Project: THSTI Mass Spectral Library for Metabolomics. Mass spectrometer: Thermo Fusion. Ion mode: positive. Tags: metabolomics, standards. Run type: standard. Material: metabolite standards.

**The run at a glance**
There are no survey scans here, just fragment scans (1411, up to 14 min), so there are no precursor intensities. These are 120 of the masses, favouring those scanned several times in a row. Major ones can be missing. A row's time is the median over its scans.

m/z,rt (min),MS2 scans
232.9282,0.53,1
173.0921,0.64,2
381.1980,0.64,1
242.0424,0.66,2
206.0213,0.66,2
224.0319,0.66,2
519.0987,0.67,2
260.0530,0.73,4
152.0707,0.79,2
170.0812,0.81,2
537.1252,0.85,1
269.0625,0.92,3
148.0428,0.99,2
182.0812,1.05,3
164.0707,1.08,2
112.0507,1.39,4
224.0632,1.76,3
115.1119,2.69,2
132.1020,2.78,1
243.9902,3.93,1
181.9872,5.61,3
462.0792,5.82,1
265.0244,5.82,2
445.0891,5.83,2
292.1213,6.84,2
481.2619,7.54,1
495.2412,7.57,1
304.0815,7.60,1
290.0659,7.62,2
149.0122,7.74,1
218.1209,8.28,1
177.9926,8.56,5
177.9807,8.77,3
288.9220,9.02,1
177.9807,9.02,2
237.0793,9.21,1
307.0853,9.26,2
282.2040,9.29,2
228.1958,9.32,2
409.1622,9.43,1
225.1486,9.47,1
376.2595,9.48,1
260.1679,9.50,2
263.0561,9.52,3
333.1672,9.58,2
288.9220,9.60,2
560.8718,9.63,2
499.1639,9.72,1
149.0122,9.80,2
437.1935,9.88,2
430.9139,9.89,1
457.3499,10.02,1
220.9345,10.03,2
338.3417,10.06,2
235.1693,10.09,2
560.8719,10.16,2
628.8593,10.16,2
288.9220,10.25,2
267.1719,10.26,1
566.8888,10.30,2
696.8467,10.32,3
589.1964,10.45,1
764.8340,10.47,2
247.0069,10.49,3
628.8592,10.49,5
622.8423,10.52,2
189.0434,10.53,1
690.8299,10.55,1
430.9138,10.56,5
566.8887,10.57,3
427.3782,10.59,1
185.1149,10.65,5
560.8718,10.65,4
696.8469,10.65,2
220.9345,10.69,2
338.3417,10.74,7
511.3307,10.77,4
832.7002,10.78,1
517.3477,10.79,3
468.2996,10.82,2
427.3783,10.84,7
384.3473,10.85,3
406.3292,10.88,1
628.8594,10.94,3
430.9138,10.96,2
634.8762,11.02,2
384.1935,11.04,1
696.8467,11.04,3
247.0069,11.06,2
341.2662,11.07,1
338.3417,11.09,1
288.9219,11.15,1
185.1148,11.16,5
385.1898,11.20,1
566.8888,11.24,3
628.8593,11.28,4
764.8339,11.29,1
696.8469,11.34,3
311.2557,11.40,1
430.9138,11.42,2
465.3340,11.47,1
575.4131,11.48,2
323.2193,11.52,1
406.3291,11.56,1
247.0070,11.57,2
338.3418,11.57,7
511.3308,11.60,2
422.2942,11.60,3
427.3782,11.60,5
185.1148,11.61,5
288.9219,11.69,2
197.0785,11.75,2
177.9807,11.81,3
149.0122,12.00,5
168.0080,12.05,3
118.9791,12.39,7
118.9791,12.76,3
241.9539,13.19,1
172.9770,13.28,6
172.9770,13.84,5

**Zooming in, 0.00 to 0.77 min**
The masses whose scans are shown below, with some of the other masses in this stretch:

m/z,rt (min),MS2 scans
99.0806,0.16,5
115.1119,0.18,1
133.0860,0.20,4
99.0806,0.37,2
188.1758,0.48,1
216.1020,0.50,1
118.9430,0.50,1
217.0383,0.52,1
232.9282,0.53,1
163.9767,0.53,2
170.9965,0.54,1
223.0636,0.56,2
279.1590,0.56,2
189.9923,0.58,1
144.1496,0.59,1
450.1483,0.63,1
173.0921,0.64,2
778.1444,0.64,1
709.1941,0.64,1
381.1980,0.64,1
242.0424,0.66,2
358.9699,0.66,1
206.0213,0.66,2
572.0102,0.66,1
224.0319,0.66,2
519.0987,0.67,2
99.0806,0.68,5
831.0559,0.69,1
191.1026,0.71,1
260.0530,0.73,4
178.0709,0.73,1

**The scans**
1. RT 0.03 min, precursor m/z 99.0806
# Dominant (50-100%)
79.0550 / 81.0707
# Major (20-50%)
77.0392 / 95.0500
C6H11O+; most likely C6H10O as [M+H]+. No structure assigned.

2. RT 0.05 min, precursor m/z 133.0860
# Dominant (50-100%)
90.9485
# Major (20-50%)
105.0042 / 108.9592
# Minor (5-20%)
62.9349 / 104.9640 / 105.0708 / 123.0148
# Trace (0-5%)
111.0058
C6H13O3+; most likely C6H12O3 as [M+H]+. No structure assigned. Much of the strong signal is not assigned to this ion.

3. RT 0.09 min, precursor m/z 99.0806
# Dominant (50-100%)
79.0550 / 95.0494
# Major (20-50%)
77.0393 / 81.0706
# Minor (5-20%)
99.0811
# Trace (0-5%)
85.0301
C6H11O+; most likely C6H10O as [M+H]+. No structure assigned.

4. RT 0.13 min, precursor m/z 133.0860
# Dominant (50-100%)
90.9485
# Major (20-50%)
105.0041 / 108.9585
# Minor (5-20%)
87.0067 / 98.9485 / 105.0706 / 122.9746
C6H13O3+; most likely C6H12O3 as [M+H]+. No structure assigned. Much of the strong signal is not assigned to this ion.

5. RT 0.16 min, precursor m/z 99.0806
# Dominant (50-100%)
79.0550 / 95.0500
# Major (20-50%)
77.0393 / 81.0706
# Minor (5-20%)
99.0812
C6H11O+; most likely C6H10O as [M+H]+. No structure assigned.

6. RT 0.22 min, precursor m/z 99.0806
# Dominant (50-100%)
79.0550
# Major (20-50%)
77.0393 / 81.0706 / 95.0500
C6H11O+; most likely C6H10O as [M+H]+. No structure assigned.

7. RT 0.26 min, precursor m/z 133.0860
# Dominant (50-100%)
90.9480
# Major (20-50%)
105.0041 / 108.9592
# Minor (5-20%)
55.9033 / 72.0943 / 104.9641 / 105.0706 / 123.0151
C6H13O3+; most likely C6H12O3 as [M+H]+. No structure assigned. Much of the strong signal is not assigned to this ion.

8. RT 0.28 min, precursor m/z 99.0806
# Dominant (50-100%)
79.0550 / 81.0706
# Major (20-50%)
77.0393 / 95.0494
C6H11O+; most likely C6H10O as [M+H]+. No structure assigned.

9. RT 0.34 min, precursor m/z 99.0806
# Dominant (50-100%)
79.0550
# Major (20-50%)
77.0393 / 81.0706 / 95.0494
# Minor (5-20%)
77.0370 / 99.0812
C6H11O+; most likely C6H10O as [M+H]+. No structure assigned.

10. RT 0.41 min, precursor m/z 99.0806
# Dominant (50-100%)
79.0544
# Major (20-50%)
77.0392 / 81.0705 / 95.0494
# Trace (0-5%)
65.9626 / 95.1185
C6H11O+; most likely C6H10O as [M+H]+. No structure assigned.

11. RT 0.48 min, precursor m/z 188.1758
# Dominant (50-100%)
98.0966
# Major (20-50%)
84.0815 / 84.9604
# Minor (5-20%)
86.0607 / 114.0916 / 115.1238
C9H22N3O+; most likely C9H21N3O as [M+H]+. No structure assigned. Estimated probability 0.96.
Fragment ions:
- m/z 84.0815 C5H10N+
- m/z 86.0607 C4H8NO+
- m/z 98.0966 C6H12N+ (loss of C3H10N2O)
- m/z 114.0916 C6H12NO+ (loss of C3H10N2)
- m/z 115.1238 C6H15N2+ (loss of C3H7NO)

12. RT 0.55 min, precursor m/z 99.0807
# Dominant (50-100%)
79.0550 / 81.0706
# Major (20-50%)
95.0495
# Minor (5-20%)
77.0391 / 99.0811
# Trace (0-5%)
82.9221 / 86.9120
C6H11O+; most likely C6H10O as [M+H]+. No structure assigned.

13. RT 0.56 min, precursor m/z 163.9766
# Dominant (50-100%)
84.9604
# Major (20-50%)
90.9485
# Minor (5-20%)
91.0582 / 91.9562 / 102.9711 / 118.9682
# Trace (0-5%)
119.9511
Reads as inorganic or metal-containing ion. Estimated probability 0.80.

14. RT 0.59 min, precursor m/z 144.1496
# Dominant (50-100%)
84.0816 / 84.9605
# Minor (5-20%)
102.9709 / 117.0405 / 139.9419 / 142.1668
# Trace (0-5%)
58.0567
C7H18N3+; most likely C7H17N3 as [M+H]+. No structure assigned. Much of the strong signal is not assigned to this ion.

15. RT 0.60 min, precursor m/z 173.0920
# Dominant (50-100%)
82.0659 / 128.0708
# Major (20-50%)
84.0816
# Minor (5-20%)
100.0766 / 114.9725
C7H13N2O3+; most likely C7H12N2O3 as [M+H]+. No structure assigned. Estimated probability 0.78.
Ranked candidates:
- 6-carbamoylpiperidine-2-carboxylic acid, NC(=O)C1CCCC(C(=O)O)N1 as [M+H]+ (39%)
- 2,6-diaminopimelic acid, NC(CCCC(N)C(=O)O)C(=O)O as [M+H-H2O]+ (9%)
- none of these (52%)
Fragment ions:
- m/z 82.0659 C5H8N+ (loss of C2H5NO3)
- m/z 84.0816 C5H10N+ (loss of C2H3NO3)
- m/z 100.0766 C5H10NO+ (loss of C2H3NO2)
- m/z 128.0708 C6H10NO2+ (loss of CH3NO)

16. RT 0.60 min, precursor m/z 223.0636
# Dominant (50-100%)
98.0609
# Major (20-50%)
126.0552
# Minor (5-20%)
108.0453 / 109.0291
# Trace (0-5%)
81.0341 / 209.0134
No confident match or formula.

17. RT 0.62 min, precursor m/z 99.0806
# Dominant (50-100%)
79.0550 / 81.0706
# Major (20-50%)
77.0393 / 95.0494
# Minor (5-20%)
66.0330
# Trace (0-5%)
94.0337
C6H11O+; most likely C6H10O as [M+H]+. No structure assigned.

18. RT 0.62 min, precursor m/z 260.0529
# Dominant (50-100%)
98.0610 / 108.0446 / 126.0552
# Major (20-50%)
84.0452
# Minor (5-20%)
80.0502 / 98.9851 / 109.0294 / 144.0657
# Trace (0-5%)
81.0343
Putatively Glucosamine 6-phosphate (C6H14NO8P, [M+H]+): NC1C(O)OC(COP(=O)(O)O)C(O)C1O.
Fragment ions:
- m/z 80.0502 C5H6N+
- m/z 81.0343 C5H5O+
- m/z 84.0452 C4H6NO+
- m/z 98.0610 C5H8NO+
- m/z 98.9851 H4O4P+
- m/z 108.0446 C6H6NO+
- m/z 109.0294 C6H5O2+
- m/z 126.0552 C6H8NO2+

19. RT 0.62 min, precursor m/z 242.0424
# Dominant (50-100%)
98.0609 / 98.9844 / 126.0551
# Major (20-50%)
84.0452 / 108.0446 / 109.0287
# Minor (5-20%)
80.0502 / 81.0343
Appears at about the same time as scan 18, and the two masses fit one molecule, C6H14NO8P, as [M+H]+ there and [M+H-H2O]+ here. That would make the ion C6H13NO7P+.
Fragment ions:
- m/z 80.0502 C5H6N+
- m/z 81.0343 C5H5O+
- m/z 84.0452 C4H6NO+
- m/z 98.0609 C5H8NO+
- m/z 98.9844 H4O4P+
- m/z 108.0446 C6H6NO+
- m/z 109.0287 C6H5O2+
- m/z 126.0551 C6H8NO2+

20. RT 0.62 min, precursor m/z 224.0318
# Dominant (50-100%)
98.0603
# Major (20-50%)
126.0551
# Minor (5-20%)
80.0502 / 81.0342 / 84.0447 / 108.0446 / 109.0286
Composition C6H11NO6P+; not identified further. Estimated probability 1.00.
Fragment ions:
- m/z 80.0502 C5H6N+
- m/z 81.0342 C5H5O+
- m/z 84.0447 C4H6NO+
- m/z 98.0603 C5H8NO+
- m/z 108.0446 C6H6NO+
- m/z 109.0286 C6H5O2+
- m/z 126.0551 C6H8NO2+ (loss of H3PO4)

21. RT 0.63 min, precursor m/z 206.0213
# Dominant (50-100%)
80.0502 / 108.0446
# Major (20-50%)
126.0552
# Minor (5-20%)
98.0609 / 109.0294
C6H9NO5P+; most likely C6H8NO5P as [M+H]+. No structure assigned. Estimated probability 0.71.
Ranked candidates for C6H8NO5P [M+H]+:
- (3-amino-4-hydroxyphenyl) dihydrogen phosphate, Nc1cc(OP(=O)(O)O)ccc1O (4%)
- Nc1ccc(O)c(OP(=O)(O)O)c1 (in silico) (3%)
- Nc1ccc(OP(=O)(O)O)c(O)c1 (in silico) (3%)
- none of these (90%)
Fragment ions:
- m/z 80.0502 C5H6N+
- m/z 98.0609 C5H8NO+
- m/z 108.0446 C6H6NO+ (loss of H3PO4)
- m/z 109.0294 C6H5O2+ (loss of H4NO3P)
- m/z 126.0552 C6H8NO2+ (loss of HPO3)

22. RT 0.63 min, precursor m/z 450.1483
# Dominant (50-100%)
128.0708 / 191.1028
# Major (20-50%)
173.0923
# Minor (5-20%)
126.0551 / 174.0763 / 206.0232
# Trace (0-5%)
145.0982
Ranked ion formulas (unconfirmed): C24H24N3O4S+, score 0.72. The first would be C24H23N3O4S as [M+H]+. Assuming C24H24N3O4S+: assigned ions: 206.0232 C5H8N3O4S+, 191.1028 C7H15N2O4+, 174.0763 C7H12NO4+, 173.0923 C7H13N2O3+, 145.0982 C6H13N2O2+, 128.0708 C6H10NO2+, 126.0551 C6H8NO2+.

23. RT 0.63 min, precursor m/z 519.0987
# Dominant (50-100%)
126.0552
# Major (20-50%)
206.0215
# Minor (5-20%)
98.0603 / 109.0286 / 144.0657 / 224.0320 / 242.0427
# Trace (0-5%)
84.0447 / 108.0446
Elutes with scan 18, and together they fit one molecule, C6H14NO8P, as [M+H]+ there and [2M+H]+ here. So this ion is probably C12H29N2O16P2+.
Fragment ions:
- m/z 84.0447 C4H6NO+
- m/z 98.0603 C5H8NO+
- m/z 108.0446 C6H6NO+
- m/z 109.0286 C6H5O2+
- m/z 126.0552 C6H8NO2+
- m/z 144.0657 C6H10NO3+
- m/z 206.0215 C6H9NO5P+
- m/z 224.0320 C6H11NO6P+
- m/z 242.0427 C6H13NO7P+

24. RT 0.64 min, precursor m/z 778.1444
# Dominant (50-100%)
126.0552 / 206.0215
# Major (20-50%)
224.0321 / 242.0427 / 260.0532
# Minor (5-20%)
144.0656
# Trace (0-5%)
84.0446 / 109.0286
Not annotated.

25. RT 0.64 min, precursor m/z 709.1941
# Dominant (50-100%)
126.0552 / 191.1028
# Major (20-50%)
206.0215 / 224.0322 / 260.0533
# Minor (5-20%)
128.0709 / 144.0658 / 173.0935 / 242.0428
Not annotated.

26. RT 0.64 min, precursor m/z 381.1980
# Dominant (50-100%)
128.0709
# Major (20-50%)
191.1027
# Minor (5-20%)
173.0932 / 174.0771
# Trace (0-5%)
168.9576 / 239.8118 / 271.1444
Best ion formula, uncertain: C14H29N4O8+. Estimated probability 0.68.
Fragment ions:
- m/z 128.0709 C6H10NO2+
- m/z 173.0932 C7H13N2O3+
- m/z 174.0771 C7H12NO4+
- m/z 191.1027 C7H15N2O4+

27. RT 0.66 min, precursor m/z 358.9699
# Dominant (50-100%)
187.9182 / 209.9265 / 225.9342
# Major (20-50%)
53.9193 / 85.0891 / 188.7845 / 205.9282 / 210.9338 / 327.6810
Reads as inorganic or metal-containing ion. Estimated probability 0.65.

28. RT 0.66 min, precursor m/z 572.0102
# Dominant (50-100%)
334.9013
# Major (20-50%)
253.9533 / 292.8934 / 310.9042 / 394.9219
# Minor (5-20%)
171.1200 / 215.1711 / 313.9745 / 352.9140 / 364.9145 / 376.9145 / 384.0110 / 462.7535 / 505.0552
Reads as inorganic or metal-containing ion. Estimated probability 0.65.

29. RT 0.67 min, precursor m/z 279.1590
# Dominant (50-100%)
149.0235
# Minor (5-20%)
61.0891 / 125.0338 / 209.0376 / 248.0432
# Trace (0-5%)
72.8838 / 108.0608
C16H23O4+; most likely C16H22O4 as [M+H]+. No structure assigned. Estimated probability 0.96.
Ranked candidates for C16H22O4 [M+H]+:
- Dibutyl phthalate, CCCCOC(=O)c1ccccc1C(=O)OCCCC (35%)
- Diisobutyl phthalate, CC(C)COC(=O)c1ccccc1C(=O)OCC(C)C (7%)
- Octyl hydrogen phthalate, CCCCCCCCOC(=O)c1ccccc1C(=O)O (6%)
- none of these (52%)
Fragment ions:
- m/z 149.0235 C8H5O3+

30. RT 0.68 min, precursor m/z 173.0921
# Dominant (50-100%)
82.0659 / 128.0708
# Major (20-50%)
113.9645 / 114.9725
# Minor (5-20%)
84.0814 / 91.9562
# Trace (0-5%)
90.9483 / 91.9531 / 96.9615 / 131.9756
C7H13N2O3+; most likely C7H12N2O3 as [M+H]+. No structure assigned. Estimated probability 0.77.
Ranked candidates:
- 6-carbamoylpiperidine-2-carboxylic acid, NC(=O)C1CCCC(C(=O)O)N1 as [M+H]+ (39%)
- 2,6-diaminopimelic acid, NC(CCCC(N)C(=O)O)C(=O)O as [M+H-H2O]+ (9%)
- none of these (52%)
Fragment ions:
- m/z 82.0659 C5H8N+ (loss of C2H5NO3)
- m/z 84.0814 C5H10N+ (loss of C2H3NO3)
- m/z 128.0708 C6H10NO2+ (loss of CH3NO)

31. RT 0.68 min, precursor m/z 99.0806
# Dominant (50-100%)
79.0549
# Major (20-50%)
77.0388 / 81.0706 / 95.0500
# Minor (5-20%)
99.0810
C6H11O+; most likely C6H10O as [M+H]+. No structure assigned.

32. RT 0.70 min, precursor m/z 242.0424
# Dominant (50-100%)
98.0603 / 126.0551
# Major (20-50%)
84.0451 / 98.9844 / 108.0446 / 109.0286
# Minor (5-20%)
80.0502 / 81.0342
Comes out with scan 18, and the two masses fit one molecule, C6H14NO8P, as [M+H]+ there and [M+H-H2O]+ here. So this ion is probably C6H13NO7P+.
Fragment ions:
- m/z 80.0502 C5H6N+
- m/z 81.0342 C5H5O+
- m/z 84.0451 C4H6NO+
- m/z 98.0603 C5H8NO+
- m/z 98.9844 H4O4P+
- m/z 108.0446 C6H6NO+
- m/z 109.0286 C6H5O2+
- m/z 126.0551 C6H8NO2+

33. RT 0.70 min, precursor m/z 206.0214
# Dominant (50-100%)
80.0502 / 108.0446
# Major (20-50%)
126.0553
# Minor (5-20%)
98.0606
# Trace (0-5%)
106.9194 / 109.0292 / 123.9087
C6H9NO5P+; most likely C6H8NO5P as [M+H]+. No structure assigned. Estimated probability 0.71. Likely class: Organic phosphoric acids and derivatives.
Ranked candidates for C6H8NO5P [M+H]+:
- (3-amino-4-hydroxyphenyl) dihydrogen phosphate, Nc1cc(OP(=O)(O)O)ccc1O (4%)
- Nc1ccc(O)c(OP(=O)(O)O)c1 (in silico) (3%)
- Nc1ccc(OP(=O)(O)O)c(O)c1 (in silico) (3%)
- none of these (90%)
Fragment ions:
- m/z 80.0502 C5H6N+
- m/z 98.0606 C5H8NO+
- m/z 108.0446 C6H6NO+ (loss of H3PO4)
- m/z 109.0292 C6H5O2+ (loss of H4NO3P)
- m/z 126.0553 C6H8NO2+ (loss of HPO3)

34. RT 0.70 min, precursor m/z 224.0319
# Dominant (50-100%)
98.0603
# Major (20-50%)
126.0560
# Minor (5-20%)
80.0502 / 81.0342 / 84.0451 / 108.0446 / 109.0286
Composition C6H11NO6P+; not identified further. Estimated probability 1.00.
Fragment ions:
- m/z 80.0502 C5H6N+
- m/z 81.0342 C5H5O+
- m/z 84.0451 C4H6NO+
- m/z 98.0603 C5H8NO+
- m/z 108.0446 C6H6NO+
- m/z 109.0286 C6H5O2+
- m/z 126.0560 C6H8NO2+ (loss of H3PO4)

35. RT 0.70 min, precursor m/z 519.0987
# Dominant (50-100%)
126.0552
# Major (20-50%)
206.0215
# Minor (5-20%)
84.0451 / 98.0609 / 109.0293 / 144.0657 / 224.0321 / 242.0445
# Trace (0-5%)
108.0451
Appears at about the same time as scan 18, and the two masses fit one molecule, C6H14NO8P, as [M+H]+ there and [2M+H]+ here. So this ion is probably C12H29N2O16P2+.
Fragment ions:
- m/z 84.0451 C4H6NO+
- m/z 98.0609 C5H8NO+
- m/z 108.0451 C6H6NO+
- m/z 109.0293 C6H5O2+
- m/z 126.0552 C6H8NO2+
- m/z 144.0657 C6H10NO3+
- m/z 206.0215 C6H9NO5P+
- m/z 224.0321 C6H11NO6P+

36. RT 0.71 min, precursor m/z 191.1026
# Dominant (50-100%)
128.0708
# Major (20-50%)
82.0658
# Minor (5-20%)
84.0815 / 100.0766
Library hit: 2,6-diaminopimelic acid; C7H14N2O4; [M+H]+; NC(CCCC(N)C(=O)O)C(=O)O.
Fragment ions:
- m/z 82.0658 C5H8N+
- m/z 84.0815 C5H10N+
- m/z 100.0766 C5H10NO+ (loss of C2H5NO3)
- m/z 128.0708 C6H10NO2+ (loss of CH5NO2)

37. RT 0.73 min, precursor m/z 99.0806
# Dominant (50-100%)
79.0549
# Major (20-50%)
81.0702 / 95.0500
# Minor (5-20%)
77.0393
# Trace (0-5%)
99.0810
C6H11O+; most likely C6H10O as [M+H]+. No structure assigned.

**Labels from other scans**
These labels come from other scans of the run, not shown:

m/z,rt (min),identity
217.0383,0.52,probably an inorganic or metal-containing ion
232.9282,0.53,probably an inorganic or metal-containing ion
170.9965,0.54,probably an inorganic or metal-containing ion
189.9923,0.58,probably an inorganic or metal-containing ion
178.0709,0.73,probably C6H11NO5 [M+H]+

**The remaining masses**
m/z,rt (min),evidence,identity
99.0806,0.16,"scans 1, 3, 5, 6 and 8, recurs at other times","probably C6H10O [M+H]+ (perhaps background, or a peak's tail)"
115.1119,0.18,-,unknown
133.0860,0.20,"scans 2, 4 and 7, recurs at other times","probably C6H12O3 [M+H]+ (the spectrum may be mixed) (perhaps background, or a peak's tail)"
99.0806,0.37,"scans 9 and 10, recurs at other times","probably C6H10O [M+H]+ (perhaps background, or a peak's tail)"
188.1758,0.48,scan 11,probably C9H21N3O [M+H]+
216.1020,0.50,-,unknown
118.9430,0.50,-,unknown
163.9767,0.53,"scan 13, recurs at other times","probably an inorganic or metal-containing ion (perhaps background, or a peak's tail)"
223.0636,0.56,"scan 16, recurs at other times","unknown (perhaps background, or a peak's tail)"
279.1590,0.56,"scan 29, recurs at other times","probably C16H22O4 [M+H]+ (perhaps background, or a peak's tail)"
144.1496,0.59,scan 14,probably C7H17N3 [M+H]+ (the spectrum may be mixed)
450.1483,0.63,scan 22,unknown
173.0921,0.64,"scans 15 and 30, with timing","probably [M+H-H2O]+ of the molecule that gives 191.1026 (putatively 2,6-diaminopimelic acid)"
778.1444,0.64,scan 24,unknown
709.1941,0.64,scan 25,unknown
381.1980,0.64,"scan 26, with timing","probably [2M+H]+ of the molecule that gives 191.1026 (putatively 2,6-diaminopimelic acid)"
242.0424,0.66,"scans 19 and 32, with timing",probably [M+H-H2O]+ of the molecule that gives 260.0530 (putatively Glucosamine 6-phosphate)
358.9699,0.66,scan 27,probably an inorganic or metal-containing ion
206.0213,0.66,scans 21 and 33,probably C6H8NO5P [M+H]+
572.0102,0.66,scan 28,probably an inorganic or metal-containing ion
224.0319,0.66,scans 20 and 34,C6H11NO6P+
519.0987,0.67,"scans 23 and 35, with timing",probably [2M+H]+ of the molecule that gives 260.0530 (putatively Glucosamine 6-phosphate)
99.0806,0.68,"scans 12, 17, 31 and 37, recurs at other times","probably C6H10O [M+H]+ (perhaps background, or a peak's tail)"
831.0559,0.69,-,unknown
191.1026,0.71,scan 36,"putatively 2,6-diaminopimelic acid, C7H14N2O4 [M+H]+"
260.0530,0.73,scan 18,"putatively Glucosamine 6-phosphate, C6H14NO8P [M+H]+"

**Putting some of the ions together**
- At 0.71 min, 3 masses probably come from one molecule, putatively 2,6-diaminopimelic acid (C7H14N2O4): 191.1026 [M+H]+, 173.0921 [M+H-H2O]+ and 381.1980 [2M+H]+.
- At 0.73 min, 3 masses probably come from one molecule, putatively Glucosamine 6-phosphate (C6H14NO8P): 260.0530 [M+H]+, 242.0424 [M+H-H2O]+ and 519.0987 [2M+H]+.